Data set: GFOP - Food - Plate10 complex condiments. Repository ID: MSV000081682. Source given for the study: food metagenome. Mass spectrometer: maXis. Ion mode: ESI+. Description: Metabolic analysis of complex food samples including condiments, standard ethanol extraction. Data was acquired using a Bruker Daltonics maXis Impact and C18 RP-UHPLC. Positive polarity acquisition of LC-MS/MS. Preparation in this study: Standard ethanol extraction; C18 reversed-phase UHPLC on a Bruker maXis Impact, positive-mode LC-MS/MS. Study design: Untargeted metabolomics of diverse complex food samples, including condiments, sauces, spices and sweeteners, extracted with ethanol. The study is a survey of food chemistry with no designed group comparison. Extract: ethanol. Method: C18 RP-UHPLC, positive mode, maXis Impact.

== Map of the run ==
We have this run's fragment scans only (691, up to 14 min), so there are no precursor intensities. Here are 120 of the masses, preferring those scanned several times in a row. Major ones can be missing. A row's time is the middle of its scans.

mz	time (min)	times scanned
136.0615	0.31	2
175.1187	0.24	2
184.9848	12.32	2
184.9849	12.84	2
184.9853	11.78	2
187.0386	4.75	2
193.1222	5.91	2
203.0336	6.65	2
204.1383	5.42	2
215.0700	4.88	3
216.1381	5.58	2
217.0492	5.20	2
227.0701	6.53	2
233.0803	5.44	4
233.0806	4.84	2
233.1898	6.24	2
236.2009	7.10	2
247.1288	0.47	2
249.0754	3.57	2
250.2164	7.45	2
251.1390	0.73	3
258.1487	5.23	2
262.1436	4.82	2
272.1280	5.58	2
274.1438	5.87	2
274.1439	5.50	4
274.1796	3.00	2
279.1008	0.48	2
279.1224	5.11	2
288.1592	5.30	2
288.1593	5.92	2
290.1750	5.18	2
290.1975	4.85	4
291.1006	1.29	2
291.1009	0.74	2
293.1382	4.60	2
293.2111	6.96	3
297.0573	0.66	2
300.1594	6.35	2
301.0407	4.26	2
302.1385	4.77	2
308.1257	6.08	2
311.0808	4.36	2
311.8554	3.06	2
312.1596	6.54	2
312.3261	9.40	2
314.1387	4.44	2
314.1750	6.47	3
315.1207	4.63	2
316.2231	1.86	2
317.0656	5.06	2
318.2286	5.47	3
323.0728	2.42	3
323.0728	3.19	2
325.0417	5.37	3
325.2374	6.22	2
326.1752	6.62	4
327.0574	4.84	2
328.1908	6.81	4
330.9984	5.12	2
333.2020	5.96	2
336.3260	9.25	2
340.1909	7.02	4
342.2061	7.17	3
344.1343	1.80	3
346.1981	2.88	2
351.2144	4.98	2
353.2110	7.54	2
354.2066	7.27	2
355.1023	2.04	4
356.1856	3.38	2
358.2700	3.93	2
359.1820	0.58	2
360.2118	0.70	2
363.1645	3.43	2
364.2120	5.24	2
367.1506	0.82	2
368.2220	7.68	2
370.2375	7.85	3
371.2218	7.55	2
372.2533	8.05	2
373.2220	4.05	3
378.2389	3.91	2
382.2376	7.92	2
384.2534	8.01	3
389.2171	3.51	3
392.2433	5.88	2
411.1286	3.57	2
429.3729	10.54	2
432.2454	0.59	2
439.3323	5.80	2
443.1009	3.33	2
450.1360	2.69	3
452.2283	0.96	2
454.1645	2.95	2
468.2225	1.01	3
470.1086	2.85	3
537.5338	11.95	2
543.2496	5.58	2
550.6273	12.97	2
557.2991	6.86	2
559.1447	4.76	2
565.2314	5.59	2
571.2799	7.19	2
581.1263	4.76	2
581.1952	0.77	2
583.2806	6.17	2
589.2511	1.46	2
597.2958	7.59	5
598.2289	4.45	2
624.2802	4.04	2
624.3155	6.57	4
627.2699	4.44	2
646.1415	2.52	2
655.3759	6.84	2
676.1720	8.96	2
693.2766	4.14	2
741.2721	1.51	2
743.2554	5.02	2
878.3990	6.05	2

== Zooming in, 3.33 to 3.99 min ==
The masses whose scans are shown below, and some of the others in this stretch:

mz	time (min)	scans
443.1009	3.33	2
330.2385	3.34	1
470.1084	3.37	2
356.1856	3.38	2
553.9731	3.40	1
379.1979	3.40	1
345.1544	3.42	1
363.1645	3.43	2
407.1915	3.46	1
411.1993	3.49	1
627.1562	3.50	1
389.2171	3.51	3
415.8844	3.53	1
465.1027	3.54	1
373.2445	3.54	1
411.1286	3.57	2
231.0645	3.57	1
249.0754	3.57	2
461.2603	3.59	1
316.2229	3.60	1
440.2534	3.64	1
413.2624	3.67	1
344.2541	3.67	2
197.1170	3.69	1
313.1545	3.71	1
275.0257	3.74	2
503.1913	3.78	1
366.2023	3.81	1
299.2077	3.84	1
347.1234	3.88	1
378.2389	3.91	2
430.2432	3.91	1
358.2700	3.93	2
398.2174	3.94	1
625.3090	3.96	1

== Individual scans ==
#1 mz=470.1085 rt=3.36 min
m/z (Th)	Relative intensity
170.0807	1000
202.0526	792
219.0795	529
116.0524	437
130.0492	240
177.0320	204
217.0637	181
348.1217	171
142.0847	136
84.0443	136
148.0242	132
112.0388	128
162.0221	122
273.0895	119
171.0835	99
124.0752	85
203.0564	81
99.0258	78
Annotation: By mass alone: 170.0807 C8H12NO3+, 130.0492 C5H8NO3+, 124.0752 C7H10NO+, 112.0388 C5H6NO2+, 84.0443 C4H6NO+.

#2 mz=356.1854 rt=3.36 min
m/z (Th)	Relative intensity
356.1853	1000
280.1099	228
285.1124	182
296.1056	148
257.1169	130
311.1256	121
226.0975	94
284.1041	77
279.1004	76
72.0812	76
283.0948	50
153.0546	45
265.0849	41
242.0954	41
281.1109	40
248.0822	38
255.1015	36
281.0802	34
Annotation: The ion is C21H26NO4+.

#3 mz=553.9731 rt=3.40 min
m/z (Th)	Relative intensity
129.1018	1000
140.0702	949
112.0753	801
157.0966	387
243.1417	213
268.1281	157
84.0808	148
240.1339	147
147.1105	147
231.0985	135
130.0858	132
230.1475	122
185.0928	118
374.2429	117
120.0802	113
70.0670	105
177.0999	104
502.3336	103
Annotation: By mass alone: 157.0966 C7H13N2O2+, 140.0702 C7H10NO2+, 129.1018 C6H13N2O+, 112.0753 C6H10NO+, 84.0808 C5H10N+.

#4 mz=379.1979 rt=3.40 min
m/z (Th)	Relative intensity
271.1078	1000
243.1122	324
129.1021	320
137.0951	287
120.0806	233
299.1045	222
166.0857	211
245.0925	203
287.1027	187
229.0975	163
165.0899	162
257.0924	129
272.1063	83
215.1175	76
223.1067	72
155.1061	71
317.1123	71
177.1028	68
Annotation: Best ion formula, uncertain: C18H27N4O5+. This spectrum alone may not be enough to confirm it.
Ranked candidates for C18H26N4O5 [M+H]+:
- Asn-Val-Phe, CC(C)C(NC(=O)C(N)CC(N)=O)C(=O)NC(Cc1ccccc1)C(=O)O 0.20
- none of these 0.80

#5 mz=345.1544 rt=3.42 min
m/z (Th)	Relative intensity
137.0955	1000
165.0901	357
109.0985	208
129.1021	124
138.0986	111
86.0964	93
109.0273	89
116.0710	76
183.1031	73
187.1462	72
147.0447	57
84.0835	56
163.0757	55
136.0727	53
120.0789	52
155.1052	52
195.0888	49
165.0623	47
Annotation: Precursor loses C6H12O6 to 165.0901. By mass alone: 137.0955 C9H13O+, 129.1021 C6H13N2O+, 86.0964 C5H12N+.

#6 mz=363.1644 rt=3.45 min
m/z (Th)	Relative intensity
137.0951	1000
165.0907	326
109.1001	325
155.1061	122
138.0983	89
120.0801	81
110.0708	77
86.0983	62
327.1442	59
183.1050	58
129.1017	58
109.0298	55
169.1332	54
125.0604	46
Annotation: Best ion formula, uncertain: C16H27O9+. Another ion of the same compound would help confirm this.

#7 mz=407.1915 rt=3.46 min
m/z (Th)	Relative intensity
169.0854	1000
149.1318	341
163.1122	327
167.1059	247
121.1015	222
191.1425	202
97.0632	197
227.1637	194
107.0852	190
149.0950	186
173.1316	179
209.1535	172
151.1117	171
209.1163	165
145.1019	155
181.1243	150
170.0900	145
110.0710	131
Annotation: By mass alone: 173.1316 C13H17+, 151.1117 C10H15O+, 149.1318 C11H17+, 110.0710 C5H8N3+, 107.0852 C8H11+.

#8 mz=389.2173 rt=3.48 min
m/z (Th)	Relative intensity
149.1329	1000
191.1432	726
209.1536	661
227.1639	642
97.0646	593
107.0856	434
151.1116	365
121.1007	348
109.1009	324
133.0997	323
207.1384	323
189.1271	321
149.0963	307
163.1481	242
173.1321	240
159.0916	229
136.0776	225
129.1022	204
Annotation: Precursor loses C6H10O5 to 227.1639, C6H12O6 to 209.1536. By mass alone: 151.1116 C10H15O+, 121.1007 C9H13+, 109.1009 C8H13+, 107.0856 C8H11+, 97.0646 C6H9O+.

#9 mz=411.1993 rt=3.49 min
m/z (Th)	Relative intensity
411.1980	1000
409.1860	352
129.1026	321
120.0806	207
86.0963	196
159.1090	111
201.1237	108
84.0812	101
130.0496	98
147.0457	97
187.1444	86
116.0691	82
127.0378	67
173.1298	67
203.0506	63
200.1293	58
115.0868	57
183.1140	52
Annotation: By mass alone: 130.0496 C5H8NO3+, 120.0806 C8H10N+, 115.0868 C5H11N2O+, 86.0963 C5H12N+.

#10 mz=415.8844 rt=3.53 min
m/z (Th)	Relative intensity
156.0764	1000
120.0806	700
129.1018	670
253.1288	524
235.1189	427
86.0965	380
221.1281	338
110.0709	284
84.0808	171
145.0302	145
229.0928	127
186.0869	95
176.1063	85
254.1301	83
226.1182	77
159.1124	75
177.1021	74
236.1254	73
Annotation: By mass alone: 156.0764 C6H10N3O2+, 129.1018 C6H13N2O+, 120.0806 C8H10N+, 110.0709 C5H8N3+, 86.0965 C5H12N+.

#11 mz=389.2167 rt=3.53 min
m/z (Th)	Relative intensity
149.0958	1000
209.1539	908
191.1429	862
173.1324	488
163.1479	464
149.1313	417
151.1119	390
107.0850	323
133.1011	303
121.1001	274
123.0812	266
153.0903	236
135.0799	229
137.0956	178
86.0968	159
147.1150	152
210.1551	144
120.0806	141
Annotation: Precursor loses C6H12O6 to 209.1539. By mass alone: 173.1324 C13H17+, 163.1479 C12H19+, 151.1119 C10H15O+, 149.0958 C10H13O+, 107.0850 C8H11+.

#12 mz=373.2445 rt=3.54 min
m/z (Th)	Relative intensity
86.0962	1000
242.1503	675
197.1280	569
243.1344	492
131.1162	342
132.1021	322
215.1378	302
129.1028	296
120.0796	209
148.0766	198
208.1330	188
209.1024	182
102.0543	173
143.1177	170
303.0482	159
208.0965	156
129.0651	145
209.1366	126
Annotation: Ion C17H33N4O5+, likely [M+H]+ of C17H32N4O5; structure open.

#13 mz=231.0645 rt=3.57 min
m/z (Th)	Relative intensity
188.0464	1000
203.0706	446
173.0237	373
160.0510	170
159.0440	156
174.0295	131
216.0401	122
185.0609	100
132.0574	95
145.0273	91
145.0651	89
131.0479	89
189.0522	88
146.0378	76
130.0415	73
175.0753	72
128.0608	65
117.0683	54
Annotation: The ion is C13H11O4+.

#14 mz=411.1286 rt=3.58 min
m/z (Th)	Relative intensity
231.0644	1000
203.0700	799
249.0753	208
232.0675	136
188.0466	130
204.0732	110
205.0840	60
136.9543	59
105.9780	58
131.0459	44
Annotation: Ion C19H23O10+, likely [M+H]+ of C19H22O10; structure open.

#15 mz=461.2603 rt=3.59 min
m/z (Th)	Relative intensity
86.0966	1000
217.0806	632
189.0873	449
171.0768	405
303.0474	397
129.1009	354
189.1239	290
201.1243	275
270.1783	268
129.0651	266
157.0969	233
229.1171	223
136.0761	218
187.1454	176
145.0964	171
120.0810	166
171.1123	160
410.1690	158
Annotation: Best ion formula, uncertain: C20H37N4O8+.

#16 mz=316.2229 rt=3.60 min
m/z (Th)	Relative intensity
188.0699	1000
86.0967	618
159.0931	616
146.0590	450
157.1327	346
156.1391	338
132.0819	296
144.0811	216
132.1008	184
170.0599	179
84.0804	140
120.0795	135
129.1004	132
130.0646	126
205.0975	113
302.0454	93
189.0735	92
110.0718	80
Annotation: By mass alone: 86.0967 C5H12N+, 84.0804 C5H10N+.

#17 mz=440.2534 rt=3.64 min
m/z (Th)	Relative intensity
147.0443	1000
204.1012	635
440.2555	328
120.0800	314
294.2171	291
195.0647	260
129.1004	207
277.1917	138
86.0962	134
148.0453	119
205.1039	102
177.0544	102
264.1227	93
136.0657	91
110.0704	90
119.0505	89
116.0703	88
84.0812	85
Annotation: Ion C25H34N3O4+, likely [M+H]+ of C25H33N3O4; structure open.
Ranked candidates for C25H33N3O4 [M+H]+:
- O=C(C=Cc1ccc(O)cc1)NCCCNCCCCNC(=O)CCc1ccc(O)cc1 (in silico) 0.13
- O=C(C=Cc1ccc(O)cc1)NCCCCNCCCNC(=O)CCc1ccc(O)cc1 (in silico) 0.03
- none of these 0.84

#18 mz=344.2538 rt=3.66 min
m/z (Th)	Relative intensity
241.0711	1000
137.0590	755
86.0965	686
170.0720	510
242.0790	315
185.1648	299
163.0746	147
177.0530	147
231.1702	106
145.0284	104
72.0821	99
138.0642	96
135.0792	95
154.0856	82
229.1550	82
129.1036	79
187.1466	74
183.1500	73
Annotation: Ion C17H34N3O4+, likely [M+H]+ of C17H33N3O4; structure open. A better scan would help confirm this.

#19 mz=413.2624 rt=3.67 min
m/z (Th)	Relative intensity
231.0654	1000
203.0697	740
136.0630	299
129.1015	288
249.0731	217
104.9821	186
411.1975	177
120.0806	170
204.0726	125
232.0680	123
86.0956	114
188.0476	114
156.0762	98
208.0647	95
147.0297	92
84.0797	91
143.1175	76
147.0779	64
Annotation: By mass alone: 156.0762 C6H10N3O2+, 143.1175 C7H15N2O+, 120.0806 C8H10N+, 86.0956 C5H12N+.

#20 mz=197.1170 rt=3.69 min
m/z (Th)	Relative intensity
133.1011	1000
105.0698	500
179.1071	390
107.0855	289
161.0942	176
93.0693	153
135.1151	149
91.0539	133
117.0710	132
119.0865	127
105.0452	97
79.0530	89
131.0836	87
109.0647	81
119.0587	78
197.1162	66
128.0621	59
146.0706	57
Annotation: Level 2: Loliolide | C11H16O3 | [M+H]+ | CC1(C)CC(O)CC2(C)OC(=O)C=C12

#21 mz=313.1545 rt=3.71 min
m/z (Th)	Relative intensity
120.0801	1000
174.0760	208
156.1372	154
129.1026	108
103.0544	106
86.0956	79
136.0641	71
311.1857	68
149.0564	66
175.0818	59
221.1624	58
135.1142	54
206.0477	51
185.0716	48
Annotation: [M+H]+ of C18H20N2O3; a weak lead is Phe-Phe, NC(Cc1ccccc1)C(=O)NC(Cc1ccccc1)C(=O)O or something close to it. Class: Carboxylic acids and derivatives.
Ranked candidates for C18H20N2O3 [M+H]+:
- Phe-Phe, NC(Cc1ccccc1)C(=O)NC(Cc1ccccc1)C(=O)O 0.34
- none of these 0.66

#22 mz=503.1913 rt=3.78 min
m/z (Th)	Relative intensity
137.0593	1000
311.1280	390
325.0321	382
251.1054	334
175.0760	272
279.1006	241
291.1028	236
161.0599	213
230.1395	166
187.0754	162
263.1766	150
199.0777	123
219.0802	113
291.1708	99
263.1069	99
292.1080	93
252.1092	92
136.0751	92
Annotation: [M+H-H2O]+ of C26H32O11; a weak lead is Dehydrodiconiferyl alcohol 4-O-beta-D-glucopyranoside, COc1cc(C2Oc3c(OC)cc(C=CCO)cc3C2CO)ccc1OC1OC(CO)C(O)C(O)C1O or something close to it. Class: 2-arylbenzofuran flavonoids.

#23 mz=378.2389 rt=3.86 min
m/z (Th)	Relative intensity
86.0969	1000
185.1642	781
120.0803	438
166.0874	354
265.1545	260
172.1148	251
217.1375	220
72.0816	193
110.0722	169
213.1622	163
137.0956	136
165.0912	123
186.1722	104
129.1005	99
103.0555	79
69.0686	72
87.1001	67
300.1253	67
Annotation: Ion C20H32N3O4+, likely [M+H]+ of C20H31N3O4; structure open. Class: Polypeptides.
Ranked candidates for C20H31N3O4 [M+H]+:
- Val-Leu-Phe, CC(C)CC(NC(=O)C(N)C(C)C)C(=O)NC(Cc1ccccc1)C(=O)O 0.19
- Val-Ile-Phe, CCC(C)C(NC(=O)C(N)C(C)C)C(=O)NC(Cc1ccccc1)C(=O)O 0.08
- none of these 0.73

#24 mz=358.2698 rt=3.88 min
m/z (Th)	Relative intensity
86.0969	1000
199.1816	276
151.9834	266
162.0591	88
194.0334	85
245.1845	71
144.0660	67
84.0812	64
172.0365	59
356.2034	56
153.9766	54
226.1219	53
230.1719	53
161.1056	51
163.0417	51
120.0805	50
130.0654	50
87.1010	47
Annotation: Best ion formula, uncertain: C18H36N3O4+.
Ranked candidates for C18H35N3O4 [M+H]+:
- Leu-leu-leu, CC(C)CC(N)C(=O)NC(CC(C)C)C(=O)NC(CC(C)C)C(=O)O 0.28
- Ile-Ile-Ile, CCC(C)C(N)C(=O)NC(C(=O)NC(C(=O)O)C(C)CC)C(C)CC 0.07
- none of these 0.65

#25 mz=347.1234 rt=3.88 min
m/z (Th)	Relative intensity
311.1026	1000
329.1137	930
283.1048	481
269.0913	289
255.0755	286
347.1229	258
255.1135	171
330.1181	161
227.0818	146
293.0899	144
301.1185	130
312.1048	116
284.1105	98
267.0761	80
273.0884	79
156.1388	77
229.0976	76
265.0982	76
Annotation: Ion C17H19N2O6+, likely [M+H]+ of C17H18N2O6; structure open.
Ranked candidates for C17H18N2O6 [M+H]+:
- O=Cc1cc(CCC(=O)O)c(Cc2[nH]c(C=O)cc2CCC(=O)O)[nH]1 0.20
- none of these 0.80

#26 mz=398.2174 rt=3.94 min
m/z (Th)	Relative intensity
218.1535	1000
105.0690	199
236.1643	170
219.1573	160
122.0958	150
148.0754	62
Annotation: Ion C20H32NO7+, likely [M+H]+ of C20H31NO7; structure open.

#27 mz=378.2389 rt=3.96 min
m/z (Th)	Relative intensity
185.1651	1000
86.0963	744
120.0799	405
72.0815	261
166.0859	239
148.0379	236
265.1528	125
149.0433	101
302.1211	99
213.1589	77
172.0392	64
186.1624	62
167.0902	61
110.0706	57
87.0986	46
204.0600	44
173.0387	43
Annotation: Ion C20H32N3O4+, likely [M+H]+ of C20H31N3O4; structure open.
Ranked candidates for C20H31N3O4 [M+H]+:
- Val-Leu-Phe, CC(C)CC(NC(=O)C(N)C(C)C)C(=O)NC(Cc1ccccc1)C(=O)O 0.19
- Val-Ile-Phe, CCC(C)C(NC(=O)C(N)C(C)C)C(=O)NC(Cc1ccccc1)C(=O)O 0.08
- none of these 0.73

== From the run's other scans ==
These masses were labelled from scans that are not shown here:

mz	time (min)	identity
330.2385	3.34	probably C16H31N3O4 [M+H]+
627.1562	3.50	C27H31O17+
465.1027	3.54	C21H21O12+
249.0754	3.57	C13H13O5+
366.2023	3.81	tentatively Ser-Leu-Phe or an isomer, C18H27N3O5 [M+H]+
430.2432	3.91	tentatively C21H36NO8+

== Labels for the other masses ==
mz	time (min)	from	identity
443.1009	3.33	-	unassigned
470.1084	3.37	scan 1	unassigned
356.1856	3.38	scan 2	probably C21H26NO4+
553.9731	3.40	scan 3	unassigned
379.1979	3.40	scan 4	tentatively C18H27N4O5+
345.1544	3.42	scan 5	unassigned
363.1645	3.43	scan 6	tentatively C16H27O9+
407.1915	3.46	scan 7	unassigned
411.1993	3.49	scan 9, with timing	probably [M+K]+ of the molecule that gives 373.2445 (C17H32N4O5)
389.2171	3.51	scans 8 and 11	unassigned
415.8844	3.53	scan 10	unassigned
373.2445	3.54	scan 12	probably C17H32N4O5 [M+H]+
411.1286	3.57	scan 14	probably C19H22O10 [M+H]+
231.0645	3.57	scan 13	C13H11O4+
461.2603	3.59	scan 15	tentatively C20H37N4O8+
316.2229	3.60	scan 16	unassigned
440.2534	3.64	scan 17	probably C25H33N3O4 [M+H]+
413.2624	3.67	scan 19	unassigned
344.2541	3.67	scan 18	probably C17H33N3O4 [M+H]+
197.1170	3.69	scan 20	putatively Loliolide, C11H16O3 [M+H]+
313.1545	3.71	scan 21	tentatively Phe-Phe or an isomer, C18H20N2O3 [M+H]+
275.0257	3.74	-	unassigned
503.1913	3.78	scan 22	tentatively Dehydrodiconiferyl alcohol 4-O-beta-D-glucopyranoside or an isomer, C26H32O11 [M+H-H2O]+
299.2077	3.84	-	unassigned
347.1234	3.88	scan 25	probably C17H18N2O6 [M+H]+
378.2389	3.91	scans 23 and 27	probably C20H31N3O4 [M+H]+
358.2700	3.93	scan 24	tentatively C18H36N3O4+
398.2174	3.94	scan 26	probably C20H31NO7 [M+H]+
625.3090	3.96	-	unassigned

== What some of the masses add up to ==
- At 3.54 min, 2 masses probably come from one molecule, C17H32N4O5: 373.2445 [M+H]+ and 411.1993 [M+K]+.